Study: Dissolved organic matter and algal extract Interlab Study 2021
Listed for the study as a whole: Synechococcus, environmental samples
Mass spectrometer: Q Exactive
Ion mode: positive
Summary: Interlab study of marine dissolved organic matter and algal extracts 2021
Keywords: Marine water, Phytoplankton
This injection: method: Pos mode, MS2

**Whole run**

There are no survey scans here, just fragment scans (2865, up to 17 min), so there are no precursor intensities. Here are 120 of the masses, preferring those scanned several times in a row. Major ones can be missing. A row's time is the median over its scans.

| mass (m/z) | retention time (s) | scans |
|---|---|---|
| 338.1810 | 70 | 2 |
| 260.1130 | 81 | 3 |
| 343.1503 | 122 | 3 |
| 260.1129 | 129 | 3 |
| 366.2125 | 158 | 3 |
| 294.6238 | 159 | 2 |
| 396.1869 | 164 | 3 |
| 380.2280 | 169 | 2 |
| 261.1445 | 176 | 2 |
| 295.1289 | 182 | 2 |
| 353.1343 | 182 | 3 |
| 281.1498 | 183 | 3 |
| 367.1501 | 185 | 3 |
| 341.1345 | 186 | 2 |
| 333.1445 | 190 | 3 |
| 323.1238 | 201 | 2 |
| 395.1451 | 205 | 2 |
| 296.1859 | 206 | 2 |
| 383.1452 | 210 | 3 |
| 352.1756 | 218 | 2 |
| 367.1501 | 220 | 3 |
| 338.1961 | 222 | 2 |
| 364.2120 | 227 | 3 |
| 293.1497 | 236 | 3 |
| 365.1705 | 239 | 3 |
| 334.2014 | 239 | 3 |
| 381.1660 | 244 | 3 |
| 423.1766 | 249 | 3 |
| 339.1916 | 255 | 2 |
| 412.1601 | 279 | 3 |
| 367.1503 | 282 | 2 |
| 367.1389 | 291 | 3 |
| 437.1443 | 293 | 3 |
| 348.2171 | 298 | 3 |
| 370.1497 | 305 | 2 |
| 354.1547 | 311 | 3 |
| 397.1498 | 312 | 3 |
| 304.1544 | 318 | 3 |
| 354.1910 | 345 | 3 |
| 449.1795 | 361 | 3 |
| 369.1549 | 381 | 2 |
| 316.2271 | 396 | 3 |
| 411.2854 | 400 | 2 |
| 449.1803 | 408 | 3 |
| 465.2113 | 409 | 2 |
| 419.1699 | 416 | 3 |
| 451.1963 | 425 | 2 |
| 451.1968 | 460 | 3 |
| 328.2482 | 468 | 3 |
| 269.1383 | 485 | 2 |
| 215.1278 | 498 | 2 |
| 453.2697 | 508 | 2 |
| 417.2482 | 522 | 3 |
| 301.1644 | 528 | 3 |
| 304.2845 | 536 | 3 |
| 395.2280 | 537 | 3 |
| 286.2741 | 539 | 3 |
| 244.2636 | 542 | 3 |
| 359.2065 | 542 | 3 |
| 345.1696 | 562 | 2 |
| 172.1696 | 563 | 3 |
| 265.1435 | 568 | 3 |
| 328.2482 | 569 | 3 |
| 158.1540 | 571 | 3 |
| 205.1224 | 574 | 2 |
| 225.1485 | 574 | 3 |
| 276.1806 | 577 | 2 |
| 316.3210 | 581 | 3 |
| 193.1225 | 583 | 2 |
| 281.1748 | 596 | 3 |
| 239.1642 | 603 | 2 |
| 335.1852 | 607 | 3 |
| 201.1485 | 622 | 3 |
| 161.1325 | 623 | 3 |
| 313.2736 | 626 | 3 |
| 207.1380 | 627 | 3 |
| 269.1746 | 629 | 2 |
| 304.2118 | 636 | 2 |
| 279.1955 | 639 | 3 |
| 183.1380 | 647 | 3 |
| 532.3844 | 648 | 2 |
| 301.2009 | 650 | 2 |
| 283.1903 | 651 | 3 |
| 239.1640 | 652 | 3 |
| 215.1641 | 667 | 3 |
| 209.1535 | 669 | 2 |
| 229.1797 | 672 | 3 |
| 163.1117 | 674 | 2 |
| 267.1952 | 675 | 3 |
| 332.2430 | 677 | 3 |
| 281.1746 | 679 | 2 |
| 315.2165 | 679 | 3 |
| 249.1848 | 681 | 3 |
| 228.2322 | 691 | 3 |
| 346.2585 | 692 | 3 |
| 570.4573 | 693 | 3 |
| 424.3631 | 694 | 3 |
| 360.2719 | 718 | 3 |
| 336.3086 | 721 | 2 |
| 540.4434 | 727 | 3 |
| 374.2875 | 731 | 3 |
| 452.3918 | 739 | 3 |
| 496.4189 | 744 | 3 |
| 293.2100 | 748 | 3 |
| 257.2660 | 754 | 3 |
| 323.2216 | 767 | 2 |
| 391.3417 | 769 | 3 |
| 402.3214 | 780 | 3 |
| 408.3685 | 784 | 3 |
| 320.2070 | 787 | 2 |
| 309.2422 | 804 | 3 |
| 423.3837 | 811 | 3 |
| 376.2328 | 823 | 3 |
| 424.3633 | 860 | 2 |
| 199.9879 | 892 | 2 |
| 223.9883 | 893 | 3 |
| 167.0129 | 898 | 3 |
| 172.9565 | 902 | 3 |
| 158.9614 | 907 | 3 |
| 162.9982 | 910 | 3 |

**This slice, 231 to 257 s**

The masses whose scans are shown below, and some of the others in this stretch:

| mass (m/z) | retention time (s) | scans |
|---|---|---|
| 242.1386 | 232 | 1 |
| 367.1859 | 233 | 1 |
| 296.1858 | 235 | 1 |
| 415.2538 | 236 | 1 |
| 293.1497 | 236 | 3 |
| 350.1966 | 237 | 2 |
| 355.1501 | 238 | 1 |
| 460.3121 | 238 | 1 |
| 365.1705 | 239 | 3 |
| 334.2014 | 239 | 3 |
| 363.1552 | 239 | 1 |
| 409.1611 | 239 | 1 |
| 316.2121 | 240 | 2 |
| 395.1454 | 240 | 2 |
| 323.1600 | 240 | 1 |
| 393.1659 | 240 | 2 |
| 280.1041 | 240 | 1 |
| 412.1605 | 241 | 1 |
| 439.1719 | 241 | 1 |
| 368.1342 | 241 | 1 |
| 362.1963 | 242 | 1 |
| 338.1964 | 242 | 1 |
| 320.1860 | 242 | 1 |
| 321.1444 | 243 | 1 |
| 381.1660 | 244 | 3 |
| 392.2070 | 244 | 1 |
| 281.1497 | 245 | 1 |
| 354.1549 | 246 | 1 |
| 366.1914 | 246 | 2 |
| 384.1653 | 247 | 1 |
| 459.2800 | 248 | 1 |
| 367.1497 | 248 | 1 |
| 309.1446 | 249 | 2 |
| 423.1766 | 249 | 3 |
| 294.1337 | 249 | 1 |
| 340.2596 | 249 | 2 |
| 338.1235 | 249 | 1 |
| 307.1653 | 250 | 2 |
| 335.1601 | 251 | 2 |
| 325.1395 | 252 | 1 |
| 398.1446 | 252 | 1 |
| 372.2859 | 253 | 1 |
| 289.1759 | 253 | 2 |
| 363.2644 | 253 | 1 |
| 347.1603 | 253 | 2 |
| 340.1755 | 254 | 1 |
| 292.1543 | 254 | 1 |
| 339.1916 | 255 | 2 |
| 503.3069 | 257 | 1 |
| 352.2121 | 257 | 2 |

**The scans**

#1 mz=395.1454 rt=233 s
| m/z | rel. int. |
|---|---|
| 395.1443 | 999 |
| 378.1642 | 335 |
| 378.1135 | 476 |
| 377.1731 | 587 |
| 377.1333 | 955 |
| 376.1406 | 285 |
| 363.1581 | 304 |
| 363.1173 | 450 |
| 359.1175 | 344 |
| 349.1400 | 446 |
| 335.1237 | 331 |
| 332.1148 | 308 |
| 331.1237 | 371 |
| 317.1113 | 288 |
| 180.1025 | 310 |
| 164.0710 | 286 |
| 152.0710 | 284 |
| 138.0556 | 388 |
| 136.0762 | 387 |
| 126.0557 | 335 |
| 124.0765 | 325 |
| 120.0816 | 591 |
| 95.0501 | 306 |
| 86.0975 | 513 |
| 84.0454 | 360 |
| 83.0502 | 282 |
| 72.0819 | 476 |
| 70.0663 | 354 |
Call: Small ions: 138.0556 C7H8NO2+, 136.0762 C8H10NO+, 126.0557 C6H8NO2+, 124.0765 C7H10NO+, 120.0816 C8H10N+, 95.0501 C6H7O+, 86.0975 C5H12N+, 84.0454 C4H6NO+, 83.0502 C5H7O+. No confident formula. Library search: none.

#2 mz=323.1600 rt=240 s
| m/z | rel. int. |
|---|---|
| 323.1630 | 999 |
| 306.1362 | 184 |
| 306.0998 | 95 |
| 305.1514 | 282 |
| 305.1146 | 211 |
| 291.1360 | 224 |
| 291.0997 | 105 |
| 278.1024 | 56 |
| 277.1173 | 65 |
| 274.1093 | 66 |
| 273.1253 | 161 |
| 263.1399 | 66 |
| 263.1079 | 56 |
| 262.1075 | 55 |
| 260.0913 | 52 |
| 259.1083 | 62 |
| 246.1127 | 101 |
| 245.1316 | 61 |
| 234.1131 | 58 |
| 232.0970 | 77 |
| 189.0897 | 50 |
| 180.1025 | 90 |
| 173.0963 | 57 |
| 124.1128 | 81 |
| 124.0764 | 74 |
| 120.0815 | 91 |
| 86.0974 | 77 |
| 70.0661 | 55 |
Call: Best ion formula, uncertain: C16H23N2O5+. Estimated probability 0.81.
Peak formulas, by exact mass:
m/z 70.0661 C4H8N+
m/z 86.0974 C5H12N+
m/z 120.0815 C8H10N+
m/z 124.0764 C7H10NO+
m/z 124.1128 C8H14N+
m/z 173.0963 C12H13O+
m/z 180.1025 C10H14NO2+
m/z 234.1131 C13H16NO3+ (loss of C3H7NO2)
m/z 263.1399 C14H19N2O3+ (loss of C2H4O2)
m/z 273.1253 C15H17N2O3+
m/z 274.1093 C15H16NO4+
m/z 291.1360 C15H19N2O4+ (loss of CH4O)
m/z 305.1514 C16H21N2O4+ (loss of H2O)
m/z 306.1362 C16H20NO5+ (loss of NH3)
m/z 323.1630 C16H23N2O5+ precursor

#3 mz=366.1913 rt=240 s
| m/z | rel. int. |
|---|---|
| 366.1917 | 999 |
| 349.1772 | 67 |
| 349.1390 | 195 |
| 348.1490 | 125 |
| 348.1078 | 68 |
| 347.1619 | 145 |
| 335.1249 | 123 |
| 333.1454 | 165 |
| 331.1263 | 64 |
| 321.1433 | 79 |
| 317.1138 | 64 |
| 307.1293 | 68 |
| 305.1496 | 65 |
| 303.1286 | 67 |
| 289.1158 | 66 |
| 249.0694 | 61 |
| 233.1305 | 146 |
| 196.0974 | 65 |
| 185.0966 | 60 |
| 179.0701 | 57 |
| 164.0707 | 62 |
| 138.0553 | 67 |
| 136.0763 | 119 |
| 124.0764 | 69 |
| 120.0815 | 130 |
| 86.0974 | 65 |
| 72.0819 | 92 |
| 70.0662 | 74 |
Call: Best ion formula, uncertain: C19H28NO6+.

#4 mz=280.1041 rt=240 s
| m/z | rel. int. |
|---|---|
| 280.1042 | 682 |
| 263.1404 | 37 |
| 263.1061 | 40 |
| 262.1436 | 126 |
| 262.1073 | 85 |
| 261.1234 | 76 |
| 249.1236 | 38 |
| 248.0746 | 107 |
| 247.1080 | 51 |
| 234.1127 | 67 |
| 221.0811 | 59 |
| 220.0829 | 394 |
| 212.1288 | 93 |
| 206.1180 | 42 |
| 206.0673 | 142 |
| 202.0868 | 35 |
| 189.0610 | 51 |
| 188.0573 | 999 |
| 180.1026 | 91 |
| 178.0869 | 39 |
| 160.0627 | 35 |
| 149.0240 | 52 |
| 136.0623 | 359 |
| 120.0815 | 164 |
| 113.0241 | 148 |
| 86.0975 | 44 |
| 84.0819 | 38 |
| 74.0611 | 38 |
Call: Likely formula C11H13N5O4 ([M+H]+, ion C11H14N5O4+). Estimated probability 0.92. Likely class: Carboxylic acids and derivatives.
Peak formulas, by exact mass:
m/z 113.0241 C5H5O3+
m/z 120.0815 C8H10N+
m/z 136.0623 C5H6N5+
m/z 149.0240 C8H5O3+
m/z 188.0573 C8H6N5O+ (loss of C3H8O3)
m/z 280.1042 C11H14N5O4+ precursor
Candidates for C11H13N5O4 [M+H]+, with the chance of each:
COC(=O)CC(Nc1ncnc2nc[nH]c12)C(=O)OC (in silico) (0.17)
something else (0.83)

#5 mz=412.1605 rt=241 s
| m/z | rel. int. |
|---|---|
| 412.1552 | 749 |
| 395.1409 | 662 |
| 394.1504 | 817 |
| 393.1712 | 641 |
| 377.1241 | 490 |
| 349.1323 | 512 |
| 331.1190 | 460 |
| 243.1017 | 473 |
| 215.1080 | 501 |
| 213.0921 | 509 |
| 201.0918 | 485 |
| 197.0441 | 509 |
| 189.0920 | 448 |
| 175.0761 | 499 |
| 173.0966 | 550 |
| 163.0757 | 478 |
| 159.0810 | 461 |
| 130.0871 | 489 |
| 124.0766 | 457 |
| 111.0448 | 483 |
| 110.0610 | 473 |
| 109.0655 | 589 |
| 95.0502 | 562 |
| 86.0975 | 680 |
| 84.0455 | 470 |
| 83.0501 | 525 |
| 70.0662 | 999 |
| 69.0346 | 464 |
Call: Best ion formula, uncertain: C19H26NO9+. Estimated probability 0.81.
Peak formulas, by exact mass:
m/z 69.0346 C4H5O+
m/z 83.0501 C5H7O+
m/z 95.0502 C6H7O+
m/z 109.0655 C7H9O+
m/z 111.0448 C6H7O2+
m/z 159.0810 C11H11O+
m/z 163.0757 C10H11O2+
m/z 173.0966 C12H13O+
m/z 175.0761 C11H11O2+
m/z 189.0920 C12H13O2+
m/z 201.0918 C13H13O2+
m/z 213.0921 C14H13O2+
m/z 215.1080 C14H15O2+
m/z 331.1190 C18H19O6+

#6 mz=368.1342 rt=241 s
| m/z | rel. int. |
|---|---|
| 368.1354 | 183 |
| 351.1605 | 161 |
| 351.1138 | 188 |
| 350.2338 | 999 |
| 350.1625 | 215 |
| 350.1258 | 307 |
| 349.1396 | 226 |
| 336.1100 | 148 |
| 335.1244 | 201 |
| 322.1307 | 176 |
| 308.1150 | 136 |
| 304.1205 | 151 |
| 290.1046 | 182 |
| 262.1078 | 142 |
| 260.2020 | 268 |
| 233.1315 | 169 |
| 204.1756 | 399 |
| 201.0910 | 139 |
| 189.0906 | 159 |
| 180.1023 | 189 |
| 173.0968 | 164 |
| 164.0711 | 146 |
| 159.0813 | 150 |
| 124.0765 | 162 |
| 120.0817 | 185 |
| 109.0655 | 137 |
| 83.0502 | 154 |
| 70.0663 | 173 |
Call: Best ion formula, uncertain: C17H22NO8+. Estimated probability 0.57.
Peak formulas, by exact mass:
m/z 83.0502 C5H7O+
m/z 109.0655 C7H9O+
m/z 159.0813 C11H11O+
m/z 164.0711 C9H10NO2+
m/z 173.0968 C12H13O+
m/z 180.1023 C10H14NO2+
m/z 290.1046 C15H16NO5+ (loss of C2H6O3)
m/z 304.1205 C16H18NO5+ (loss of CH2O2 + H2O)
m/z 308.1150 C15H18NO6+ (loss of C2H4O2)
m/z 322.1307 C16H20NO6+ (loss of CH2O2)
m/z 336.1100 C16H18NO7+ (loss of CH4O)
m/z 350.1258 C17H20NO7+ (loss of H2O)
m/z 368.1354 C17H22NO8+ precursor

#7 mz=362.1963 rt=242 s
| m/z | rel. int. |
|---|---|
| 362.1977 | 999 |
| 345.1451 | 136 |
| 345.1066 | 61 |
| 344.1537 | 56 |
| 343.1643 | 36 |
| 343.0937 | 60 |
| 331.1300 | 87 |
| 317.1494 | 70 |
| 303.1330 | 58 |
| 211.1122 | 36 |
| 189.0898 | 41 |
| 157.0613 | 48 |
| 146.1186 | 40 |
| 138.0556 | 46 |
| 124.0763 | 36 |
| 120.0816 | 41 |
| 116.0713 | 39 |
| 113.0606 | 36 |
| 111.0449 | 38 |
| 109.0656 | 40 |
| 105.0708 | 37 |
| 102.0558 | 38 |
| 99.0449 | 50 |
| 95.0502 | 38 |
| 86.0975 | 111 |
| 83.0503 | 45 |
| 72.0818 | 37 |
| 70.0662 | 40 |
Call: Best ion formula, uncertain: C20H28NO5+. Estimated probability 0.59.
Peak formulas, by exact mass:
m/z 70.0662 C4H8N+
m/z 72.0818 C4H10N+
m/z 83.0503 C5H7O+
m/z 86.0975 C5H12N+
m/z 95.0502 C6H7O+
m/z 99.0449 C5H7O2+
m/z 102.0558 C4H8NO2+
m/z 105.0708 C8H9+
m/z 109.0656 C7H9O+
m/z 111.0449 C6H7O2+
m/z 113.0606 C6H9O2+
m/z 116.0713 C5H10NO2+
m/z 120.0816 C8H10N+
m/z 124.0763 C7H10NO+
m/z 138.0556 C7H8NO2+
m/z 146.1186 C7H16NO2+
m/z 211.1122 C15H15O+
m/z 362.1977 C20H28NO5+ precursor

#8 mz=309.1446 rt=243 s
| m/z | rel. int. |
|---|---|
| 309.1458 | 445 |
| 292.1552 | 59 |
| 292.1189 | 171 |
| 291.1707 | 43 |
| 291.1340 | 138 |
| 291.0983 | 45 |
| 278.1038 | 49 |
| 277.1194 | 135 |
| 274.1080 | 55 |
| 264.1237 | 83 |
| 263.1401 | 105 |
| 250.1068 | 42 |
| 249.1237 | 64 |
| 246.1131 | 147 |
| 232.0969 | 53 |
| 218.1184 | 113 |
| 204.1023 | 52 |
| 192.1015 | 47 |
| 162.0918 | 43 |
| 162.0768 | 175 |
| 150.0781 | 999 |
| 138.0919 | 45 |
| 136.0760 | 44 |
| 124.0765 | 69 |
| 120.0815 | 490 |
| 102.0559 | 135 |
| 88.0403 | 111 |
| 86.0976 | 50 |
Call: Best ion formula, uncertain: C15H21N2O5+. Estimated probability 0.55.
Peak formulas, by exact mass:
m/z 86.0976 C5H12N+
m/z 88.0403 C3H6NO2+
m/z 102.0559 C4H8NO2+
m/z 120.0815 C8H10N+
m/z 124.0765 C7H10NO+
m/z 136.0760 C8H10NO+
m/z 138.0919 C8H12NO+
m/z 162.0768 C6H12NO4+
m/z 162.0918 C10H12NO+
m/z 204.1023 C12H14NO2+
m/z 218.1184 C13H16NO2+ (loss of C2H5NO3)
m/z 246.1131 C14H16NO3+ (loss of CH5NO2)
m/z 263.1401 C14H19N2O3+ (loss of CH2O2)
m/z 277.1194 C14H17N2O4+ (loss of CH4O)
m/z 278.1038 C14H16NO5+ (loss of CH5N)
m/z 292.1189 C15H18NO5+ (loss of NH3)
m/z 309.1458 C15H21N2O5+ precursor
Candidates for C15H20N2O5 [M+H]+, with the chance of each:
NC(Cc1ccccc1)C(=O)NC(CCCC(=O)O)C(=O)O (in silico) (0.10)
something else (0.90)

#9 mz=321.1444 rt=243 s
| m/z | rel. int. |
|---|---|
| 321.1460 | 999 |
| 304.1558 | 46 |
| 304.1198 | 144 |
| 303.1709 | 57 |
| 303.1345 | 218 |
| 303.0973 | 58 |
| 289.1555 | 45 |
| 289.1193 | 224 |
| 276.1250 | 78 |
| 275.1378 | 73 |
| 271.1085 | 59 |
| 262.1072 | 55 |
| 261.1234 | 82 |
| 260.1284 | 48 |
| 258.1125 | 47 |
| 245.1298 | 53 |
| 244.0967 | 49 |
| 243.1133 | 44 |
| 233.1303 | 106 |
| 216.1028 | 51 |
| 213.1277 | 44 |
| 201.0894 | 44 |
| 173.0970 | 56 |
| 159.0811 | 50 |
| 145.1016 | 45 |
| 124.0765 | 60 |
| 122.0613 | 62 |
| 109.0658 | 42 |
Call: Likely formula C16H20N2O5 ([M+H]+, ion C16H21N2O5+). Estimated probability 0.80.
Peak formulas, by exact mass:
m/z 109.0658 C7H9O+
m/z 122.0613 C7H8NO+
m/z 124.0765 C7H10NO+
m/z 159.0811 C11H11O+
m/z 173.0970 C12H13O+
m/z 216.1028 C13H14NO2+
m/z 233.1303 C13H17N2O2+ (loss of C3H4O3)
m/z 245.1298 C14H17N2O2+ (loss of C2H4O3)
m/z 271.1085 C15H15N2O3+
m/z 276.1250 C15H18NO4+ (loss of CH3NO)
m/z 289.1193 C15H17N2O4+ (loss of CH4O)
m/z 304.1198 C16H18NO5+ (loss of NH3)
m/z 321.1460 C16H21N2O5+ precursor
Candidates for C16H20N2O5 [M+H]+, with the chance of each:
COCCNC(=O)c1onc(-c2ccc(OC)cc2)c1C(C)O (0.12)
COCCNC(=O)c1c(-c2ccc(OC)cc2)noc1C(C)O (0.08)
something else (0.80)

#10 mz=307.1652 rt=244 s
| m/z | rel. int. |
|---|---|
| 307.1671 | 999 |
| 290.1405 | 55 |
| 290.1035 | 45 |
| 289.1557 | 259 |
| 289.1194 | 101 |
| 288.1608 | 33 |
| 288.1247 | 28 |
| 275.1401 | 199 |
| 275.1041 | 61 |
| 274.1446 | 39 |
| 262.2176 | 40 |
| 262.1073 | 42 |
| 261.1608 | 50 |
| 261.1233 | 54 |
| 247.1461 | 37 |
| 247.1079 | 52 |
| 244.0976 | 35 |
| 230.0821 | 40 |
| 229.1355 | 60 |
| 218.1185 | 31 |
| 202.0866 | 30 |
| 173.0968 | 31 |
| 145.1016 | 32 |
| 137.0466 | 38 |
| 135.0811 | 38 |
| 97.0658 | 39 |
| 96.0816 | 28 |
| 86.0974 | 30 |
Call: Likely formula C16H22N2O4 ([M+H]+, ion C16H23N2O4+). Estimated probability 0.84.
Peak formulas, by exact mass:
m/z 86.0974 C5H12N+
m/z 96.0816 C6H10N+
m/z 97.0658 C6H9O+
m/z 173.0968 C12H13O+
m/z 202.0866 C12H12NO2+
m/z 218.1185 C13H16NO2+ (loss of C3H7NO2)
m/z 229.1355 C14H17N2O+ (loss of C2H6O3)
m/z 230.0821 C13H12NO3+
m/z 244.0976 C14H14NO3+
m/z 247.1461 C14H19N2O2+ (loss of C2H4O2)
m/z 261.1608 C15H21N2O2+ (loss of CH2O2)
m/z 275.1401 C15H19N2O3+ (loss of CH4O)
m/z 289.1557 C16H21N2O3+ (loss of H2O)
m/z 290.1405 C16H20NO4+ (loss of NH3)
m/z 307.1671 C16H23N2O4+ precursor

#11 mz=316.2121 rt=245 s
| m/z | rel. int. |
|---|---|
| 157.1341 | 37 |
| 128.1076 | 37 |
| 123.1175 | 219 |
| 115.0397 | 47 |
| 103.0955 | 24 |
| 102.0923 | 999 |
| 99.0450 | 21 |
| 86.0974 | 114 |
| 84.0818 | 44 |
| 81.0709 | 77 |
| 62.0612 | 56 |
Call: Likely formula C16H29NO5 ([M+H]+, ion C16H30NO5+). Estimated probability 0.96. Likely class: Fatty Acyls.
Peak formulas, by exact mass:
m/z 62.0612 C2H8NO+
m/z 81.0709 C6H9+
m/z 84.0818 C5H10N+
m/z 86.0974 C5H12N+
m/z 102.0923 C5H12NO+
m/z 115.0397 C5H7O3+
m/z 123.1175 C9H15+
Candidates for C16H29NO5 [M+H]+, with the chance of each:
COC(=O)CCC(=O)OCCN1C(C)(C)CC(O)CC1(C)C (0.10)
CC1(C)CC(OC(=O)CCCC(=O)O)CC(C)(C)N1CCO (in silico) (0.04)
COC(=O)CCC(=O)OC1CC(C)(C)N(CCO)C(C)(C)C1 (in silico) (0.04)
something else (0.82)

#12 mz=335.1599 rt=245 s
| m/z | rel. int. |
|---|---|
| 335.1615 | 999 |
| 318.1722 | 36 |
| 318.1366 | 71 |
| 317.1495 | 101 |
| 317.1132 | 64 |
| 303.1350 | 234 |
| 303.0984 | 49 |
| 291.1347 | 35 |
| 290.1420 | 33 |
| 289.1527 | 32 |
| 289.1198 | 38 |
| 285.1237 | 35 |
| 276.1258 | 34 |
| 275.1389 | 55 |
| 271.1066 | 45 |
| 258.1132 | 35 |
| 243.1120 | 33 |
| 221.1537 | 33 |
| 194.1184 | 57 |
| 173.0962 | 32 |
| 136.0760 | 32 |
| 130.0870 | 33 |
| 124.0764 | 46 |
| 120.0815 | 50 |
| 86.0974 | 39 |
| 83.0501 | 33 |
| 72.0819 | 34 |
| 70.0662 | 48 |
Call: Ion formula C17H23N2O5+; adduct and structure open. Estimated probability 0.90.
Peak formulas, by exact mass:
m/z 70.0662 C4H8N+
m/z 72.0819 C4H10N+
m/z 83.0501 C5H7O+
m/z 86.0974 C5H12N+
m/z 120.0815 C8H10N+
m/z 124.0764 C7H10NO+
m/z 130.0870 C6H12NO2+
m/z 136.0760 C8H10NO+
m/z 194.1184 C11H16NO2+
m/z 243.1120 C11H17NO5+•
m/z 276.1258 C15H18NO4+ (loss of C2H5NO)
m/z 289.1198 C15H17N2O4+ (loss of C2H6O)
m/z 303.1350 C16H19N2O4+ (loss of CH4O)
m/z 318.1366 C17H20NO5+ (loss of NH3)
m/z 335.1615 C17H23N2O5+ precursor

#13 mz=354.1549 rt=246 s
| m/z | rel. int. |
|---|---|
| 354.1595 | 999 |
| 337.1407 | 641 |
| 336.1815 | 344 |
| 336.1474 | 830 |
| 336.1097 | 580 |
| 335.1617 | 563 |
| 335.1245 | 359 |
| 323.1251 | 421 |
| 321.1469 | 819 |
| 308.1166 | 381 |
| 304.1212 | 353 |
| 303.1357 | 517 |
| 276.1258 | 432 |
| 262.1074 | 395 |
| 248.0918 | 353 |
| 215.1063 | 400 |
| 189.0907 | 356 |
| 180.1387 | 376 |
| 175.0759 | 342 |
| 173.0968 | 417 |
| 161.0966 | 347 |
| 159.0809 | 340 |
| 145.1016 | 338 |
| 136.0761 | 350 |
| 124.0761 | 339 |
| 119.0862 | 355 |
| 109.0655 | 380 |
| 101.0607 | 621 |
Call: Best ion formula, uncertain: C17H24NO7+.

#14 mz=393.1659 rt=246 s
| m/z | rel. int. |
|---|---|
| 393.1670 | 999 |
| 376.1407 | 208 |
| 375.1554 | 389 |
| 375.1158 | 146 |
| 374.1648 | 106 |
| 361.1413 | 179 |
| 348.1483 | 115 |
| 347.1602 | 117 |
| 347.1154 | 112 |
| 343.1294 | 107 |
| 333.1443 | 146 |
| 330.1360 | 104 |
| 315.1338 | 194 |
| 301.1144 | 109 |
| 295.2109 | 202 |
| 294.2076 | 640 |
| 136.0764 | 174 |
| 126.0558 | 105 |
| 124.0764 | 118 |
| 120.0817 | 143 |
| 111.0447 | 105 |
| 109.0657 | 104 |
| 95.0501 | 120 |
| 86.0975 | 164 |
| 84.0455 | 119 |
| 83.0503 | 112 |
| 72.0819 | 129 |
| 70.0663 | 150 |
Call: Best ion formula, uncertain: C19H25N2O7+. A better scan would help confirm this. Estimated probability 0.85.
Peak formulas, by exact mass:
m/z 70.0663 C4H8N+
m/z 72.0819 C4H10N+
m/z 83.0503 C5H7O+
m/z 84.0455 C4H6NO+
m/z 86.0975 C5H12N+
m/z 95.0501 C6H7O+
m/z 109.0657 C7H9O+
m/z 111.0447 C6H7O2+
m/z 120.0817 C8H10N+
m/z 124.0764 C7H10NO+
m/z 126.0558 C6H8NO2+
m/z 136.0764 C8H10NO+
m/z 315.1338 C14H21NO7+•
m/z 330.1360 C18H20NO5+ (loss of CH5NO2)
m/z 347.1154 C18H19O7+ (loss of CH6N2)
m/z 361.1413 C18H21N2O6+ (loss of CH4O)
m/z 376.1407 C19H22NO7+ (loss of NH3)
m/z 393.1670 C19H25N2O7+ precursor

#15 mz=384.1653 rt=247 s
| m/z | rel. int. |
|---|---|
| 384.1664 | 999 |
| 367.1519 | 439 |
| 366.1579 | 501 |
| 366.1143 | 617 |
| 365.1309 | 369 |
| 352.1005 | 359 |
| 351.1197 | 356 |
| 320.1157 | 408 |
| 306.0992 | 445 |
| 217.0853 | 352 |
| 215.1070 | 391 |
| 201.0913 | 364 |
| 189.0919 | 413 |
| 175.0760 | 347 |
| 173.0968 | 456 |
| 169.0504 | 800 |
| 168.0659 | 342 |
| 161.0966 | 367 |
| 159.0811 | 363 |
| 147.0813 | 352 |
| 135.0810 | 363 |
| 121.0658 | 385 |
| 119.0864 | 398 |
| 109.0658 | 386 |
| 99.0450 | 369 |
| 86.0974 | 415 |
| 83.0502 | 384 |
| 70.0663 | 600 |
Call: Ion formula C18H26NO8+; adduct and structure open. Estimated probability 1.00.
Peak formulas, by exact mass:
m/z 83.0502 C5H7O+
m/z 99.0450 C5H7O2+
m/z 109.0658 C7H9O+
m/z 119.0864 C9H11+
m/z 121.0658 C8H9O+
m/z 147.0813 C10H11O+
m/z 159.0811 C11H11O+
m/z 161.0966 C11H13O+
m/z 168.0659 C8H10NO3+
m/z 169.0504 C8H9O4+
m/z 173.0968 C12H13O+
m/z 175.0760 C11H11O2+
m/z 189.0919 C12H13O2+
m/z 201.0913 C13H13O2+
m/z 306.0992 C15H16NO6+
m/z 320.1157 C16H18NO6+
m/z 366.1579 C18H24NO7+ (loss of H2O)
m/z 384.1664 C18H26NO8+ precursor

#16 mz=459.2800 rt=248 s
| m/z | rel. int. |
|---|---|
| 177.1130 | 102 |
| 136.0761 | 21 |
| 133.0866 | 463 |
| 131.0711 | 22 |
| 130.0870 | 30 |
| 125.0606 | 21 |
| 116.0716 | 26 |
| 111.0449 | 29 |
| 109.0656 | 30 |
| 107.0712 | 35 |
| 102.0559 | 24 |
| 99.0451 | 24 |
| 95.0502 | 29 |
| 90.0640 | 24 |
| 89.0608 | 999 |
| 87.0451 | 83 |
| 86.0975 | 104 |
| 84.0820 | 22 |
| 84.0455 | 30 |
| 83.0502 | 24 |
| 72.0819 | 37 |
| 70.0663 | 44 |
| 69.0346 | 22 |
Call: Small ions: 89.0608 C4H9O2+. No confident formula. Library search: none.

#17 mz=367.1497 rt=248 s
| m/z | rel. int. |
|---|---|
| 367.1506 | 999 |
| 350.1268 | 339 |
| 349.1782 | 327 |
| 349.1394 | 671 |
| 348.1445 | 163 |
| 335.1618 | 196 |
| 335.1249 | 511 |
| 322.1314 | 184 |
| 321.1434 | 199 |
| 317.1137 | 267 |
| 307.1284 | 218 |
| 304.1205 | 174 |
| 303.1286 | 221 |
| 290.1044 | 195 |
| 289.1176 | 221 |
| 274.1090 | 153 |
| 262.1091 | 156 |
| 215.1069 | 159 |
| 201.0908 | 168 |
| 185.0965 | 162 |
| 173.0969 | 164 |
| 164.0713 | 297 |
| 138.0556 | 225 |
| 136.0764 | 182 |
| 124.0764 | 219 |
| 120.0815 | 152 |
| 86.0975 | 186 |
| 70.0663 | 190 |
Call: Best ion formula, uncertain: C17H23N2O7+. A better scan would help confirm this. Estimated probability 0.80.
Peak formulas, by exact mass:
m/z 70.0663 C4H8N+
m/z 86.0975 C5H12N+
m/z 120.0815 C8H10N+
m/z 124.0764 C7H10NO+
m/z 136.0764 C8H10NO+
m/z 138.0556 C7H8NO2+
m/z 164.0713 C9H10NO2+
m/z 173.0969 C12H13O+
m/z 185.0965 C13H13O+
m/z 262.1091 C14H16NO4+
m/z 274.1090 C15H16NO4+ (loss of C2H7NO3)
m/z 289.1176 C12H19NO7+•
m/z 290.1044 C15H16NO5+ (loss of C2H7NO2)
m/z 304.1205 C16H18NO5+ (loss of CH5NO2)
m/z 322.1314 C16H20NO6+ (loss of CH3NO)
m/z 335.1249 C16H19N2O6+ (loss of CH4O)
m/z 350.1268 C17H20NO7+ (loss of NH3)
m/z 367.1506 C17H23N2O7+ precursor

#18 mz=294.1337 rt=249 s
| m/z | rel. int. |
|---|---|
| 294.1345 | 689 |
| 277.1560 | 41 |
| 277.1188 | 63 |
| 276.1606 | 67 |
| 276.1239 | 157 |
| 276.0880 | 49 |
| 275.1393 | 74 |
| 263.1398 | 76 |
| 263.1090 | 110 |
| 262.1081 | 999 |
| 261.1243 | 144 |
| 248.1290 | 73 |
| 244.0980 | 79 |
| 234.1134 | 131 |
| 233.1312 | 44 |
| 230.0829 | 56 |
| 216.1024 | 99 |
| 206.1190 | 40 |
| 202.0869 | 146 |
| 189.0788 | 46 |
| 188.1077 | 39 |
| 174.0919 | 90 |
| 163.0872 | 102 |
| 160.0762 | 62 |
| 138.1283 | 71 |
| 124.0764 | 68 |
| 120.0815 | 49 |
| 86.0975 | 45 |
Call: Likely formula C15H19NO5 ([M+H]+, ion C15H20NO5+).

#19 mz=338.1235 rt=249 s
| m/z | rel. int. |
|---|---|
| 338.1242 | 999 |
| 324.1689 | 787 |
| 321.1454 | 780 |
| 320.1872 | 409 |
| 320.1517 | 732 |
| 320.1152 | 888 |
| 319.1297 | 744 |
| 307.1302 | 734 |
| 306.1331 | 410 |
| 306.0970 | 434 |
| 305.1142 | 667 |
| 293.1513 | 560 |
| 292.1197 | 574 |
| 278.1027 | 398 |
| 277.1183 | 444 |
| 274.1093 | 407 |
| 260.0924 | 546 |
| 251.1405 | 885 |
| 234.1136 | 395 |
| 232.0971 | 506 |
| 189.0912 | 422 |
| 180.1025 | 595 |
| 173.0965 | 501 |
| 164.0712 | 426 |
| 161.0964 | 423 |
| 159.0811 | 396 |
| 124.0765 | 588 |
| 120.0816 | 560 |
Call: Best ion formula, uncertain: C16H20NO7+.

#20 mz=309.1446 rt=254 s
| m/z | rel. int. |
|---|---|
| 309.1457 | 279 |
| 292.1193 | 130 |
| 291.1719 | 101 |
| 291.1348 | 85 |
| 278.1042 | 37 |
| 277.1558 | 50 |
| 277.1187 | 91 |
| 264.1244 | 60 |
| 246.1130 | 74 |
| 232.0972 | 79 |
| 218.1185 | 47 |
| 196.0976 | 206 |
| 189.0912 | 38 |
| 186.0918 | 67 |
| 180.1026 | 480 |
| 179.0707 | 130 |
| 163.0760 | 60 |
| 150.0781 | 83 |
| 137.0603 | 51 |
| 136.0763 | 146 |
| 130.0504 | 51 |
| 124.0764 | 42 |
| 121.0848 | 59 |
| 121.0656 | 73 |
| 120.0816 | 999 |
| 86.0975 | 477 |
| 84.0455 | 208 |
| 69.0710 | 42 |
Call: Likely formula C15H20N2O5 ([M+H]+, ion C15H21N2O5+). Estimated probability 0.98. Likely class: Carboxylic acids and derivatives.
Peak formulas, by exact mass:
m/z 69.0710 C5H9+
m/z 84.0455 C4H6NO+
m/z 86.0975 C5H12N+
m/z 120.0816 C8H10N+
m/z 121.0656 C8H9O+
m/z 124.0764 C7H10NO+
m/z 130.0504 C5H8NO3+
m/z 136.0763 C8H10NO+
m/z 137.0603 C8H9O2+
m/z 163.0760 C10H11O2+
m/z 179.0707 C10H11O3+
m/z 180.1026 C10H14NO2+
m/z 186.0918 C12H12NO+
m/z 196.0976 C10H14NO3+
m/z 218.1185 C13H16NO2+ (loss of C2H5NO3)
m/z 264.1244 C14H18NO4+ (loss of CH3NO)
m/z 292.1193 C15H18NO5+ (loss of NH3)
m/z 309.1457 C15H21N2O5+ precursor
Candidates for C15H20N2O5 [M+H]+, with the chance of each:
COC(=O)C(Cc1ccccc1)NC(=O)CCC(N)C(=O)O (in silico) (0.15)
something else (0.85)

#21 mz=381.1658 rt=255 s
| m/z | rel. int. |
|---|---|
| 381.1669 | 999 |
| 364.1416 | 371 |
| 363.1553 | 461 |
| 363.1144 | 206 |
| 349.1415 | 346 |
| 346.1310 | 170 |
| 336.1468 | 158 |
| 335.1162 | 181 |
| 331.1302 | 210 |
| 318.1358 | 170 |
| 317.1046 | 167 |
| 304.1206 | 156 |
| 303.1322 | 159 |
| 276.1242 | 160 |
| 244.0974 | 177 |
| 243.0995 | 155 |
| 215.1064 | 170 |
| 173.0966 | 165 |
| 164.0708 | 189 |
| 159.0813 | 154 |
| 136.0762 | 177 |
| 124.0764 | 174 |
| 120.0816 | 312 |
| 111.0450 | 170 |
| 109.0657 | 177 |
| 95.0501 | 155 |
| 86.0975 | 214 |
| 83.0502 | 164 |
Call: Likely formula C18H24N2O7 ([M+H]+, ion C18H25N2O7+). Estimated probability 0.70.
Peak formulas, by exact mass:
m/z 83.0502 C5H7O+
m/z 86.0975 C5H12N+
m/z 95.0501 C6H7O+
m/z 109.0657 C7H9O+
m/z 111.0450 C6H7O2+
m/z 120.0816 C8H10N+
m/z 124.0764 C7H10NO+
m/z 136.0762 C8H10NO+
m/z 159.0813 C11H11O+
m/z 164.0708 C9H10NO2+
m/z 173.0966 C12H13O+
m/z 243.0995 C10H15N2O5+
m/z 276.1242 C15H18NO4+
m/z 304.1206 C16H18NO5+ (loss of C2H7NO2)
m/z 317.1046 C17H17O6+
m/z 318.1358 C17H20NO5+ (loss of CH5NO2)
m/z 331.1302 C17H19N2O5+
m/z 336.1468 C17H22NO6+ (loss of CH3NO)
m/z 346.1310 C18H20NO6+ (loss of H2O + NH3)
m/z 349.1415 C17H21N2O6+ (loss of CH4O)
m/z 364.1416 C18H22NO7+ (loss of NH3)
m/z 381.1669 C18H25N2O7+ precursor

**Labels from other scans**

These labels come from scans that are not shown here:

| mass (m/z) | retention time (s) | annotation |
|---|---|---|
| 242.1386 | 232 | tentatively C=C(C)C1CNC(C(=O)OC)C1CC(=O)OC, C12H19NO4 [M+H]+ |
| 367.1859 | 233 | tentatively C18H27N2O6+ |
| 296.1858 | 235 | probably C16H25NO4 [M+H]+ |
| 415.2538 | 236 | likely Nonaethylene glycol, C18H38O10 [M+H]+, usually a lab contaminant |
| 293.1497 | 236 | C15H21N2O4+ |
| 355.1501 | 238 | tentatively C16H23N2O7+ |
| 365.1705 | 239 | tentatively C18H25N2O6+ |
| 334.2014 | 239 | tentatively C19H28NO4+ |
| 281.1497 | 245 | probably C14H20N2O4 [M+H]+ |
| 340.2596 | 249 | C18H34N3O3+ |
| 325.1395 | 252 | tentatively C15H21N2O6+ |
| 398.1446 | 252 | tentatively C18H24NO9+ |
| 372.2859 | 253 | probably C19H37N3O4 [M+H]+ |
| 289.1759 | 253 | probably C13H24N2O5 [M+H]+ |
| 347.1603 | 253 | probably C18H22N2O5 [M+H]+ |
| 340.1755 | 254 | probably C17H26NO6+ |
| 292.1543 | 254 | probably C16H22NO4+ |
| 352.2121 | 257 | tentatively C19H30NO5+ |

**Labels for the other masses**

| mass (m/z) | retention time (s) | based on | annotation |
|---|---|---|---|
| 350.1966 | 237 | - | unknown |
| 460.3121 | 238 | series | likely a PEG-type polymer or detergent, one of a series with steps of C2H4O |
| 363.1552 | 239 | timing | probably [M+H-H2O]+ of the molecule that gives 381.1660 (C18H24N2O7) |
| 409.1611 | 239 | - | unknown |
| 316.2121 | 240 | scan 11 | probably C16H29NO5 [M+H]+ |
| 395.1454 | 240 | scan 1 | unknown |
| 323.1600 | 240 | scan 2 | tentatively C16H23N2O5+ |
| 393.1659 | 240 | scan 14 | tentatively C19H25N2O7+ |
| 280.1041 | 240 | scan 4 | probably C11H13N5O4 [M+H]+ |
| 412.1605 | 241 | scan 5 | tentatively C19H26NO9+ |
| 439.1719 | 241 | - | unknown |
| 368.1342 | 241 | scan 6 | tentatively C17H22NO8+ |
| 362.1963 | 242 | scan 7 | tentatively C20H28NO5+ |
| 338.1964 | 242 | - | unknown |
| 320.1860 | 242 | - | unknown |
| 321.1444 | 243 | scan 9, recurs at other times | probably C16H20N2O5 [M+H]+ (perhaps background, or a peak's tail) |
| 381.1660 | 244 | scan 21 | probably C18H24N2O7 [M+H]+ |
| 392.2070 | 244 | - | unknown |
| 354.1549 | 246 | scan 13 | tentatively C17H24NO7+ |
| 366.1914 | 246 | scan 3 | tentatively C19H28NO6+ |
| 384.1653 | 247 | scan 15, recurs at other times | C18H26NO8+ (perhaps background, or a peak's tail) |
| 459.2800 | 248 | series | likely a PEG-type polymer or detergent, one of a series with steps of C2H4O |
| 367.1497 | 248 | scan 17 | tentatively C17H23N2O7+ |
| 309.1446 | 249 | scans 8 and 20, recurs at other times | probably C15H20N2O5 [M+H]+ (perhaps background, or a peak's tail) |
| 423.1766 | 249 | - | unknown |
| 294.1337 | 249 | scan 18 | probably C15H19NO5 [M+H]+ |
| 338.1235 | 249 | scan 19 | tentatively C16H20NO7+ |
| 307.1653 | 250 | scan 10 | probably C16H22N2O4 [M+H]+ |
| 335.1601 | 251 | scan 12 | C17H23N2O5+ |
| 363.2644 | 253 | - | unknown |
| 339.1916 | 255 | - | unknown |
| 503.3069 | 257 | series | likely a PEG-type polymer or detergent, one of a series with steps of C2H4O |

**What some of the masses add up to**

- At 244 s, 2 masses probably come from one molecule, C18H24N2O7: 381.1660 [M+H]+ and 363.1552 [M+H-H2O]+.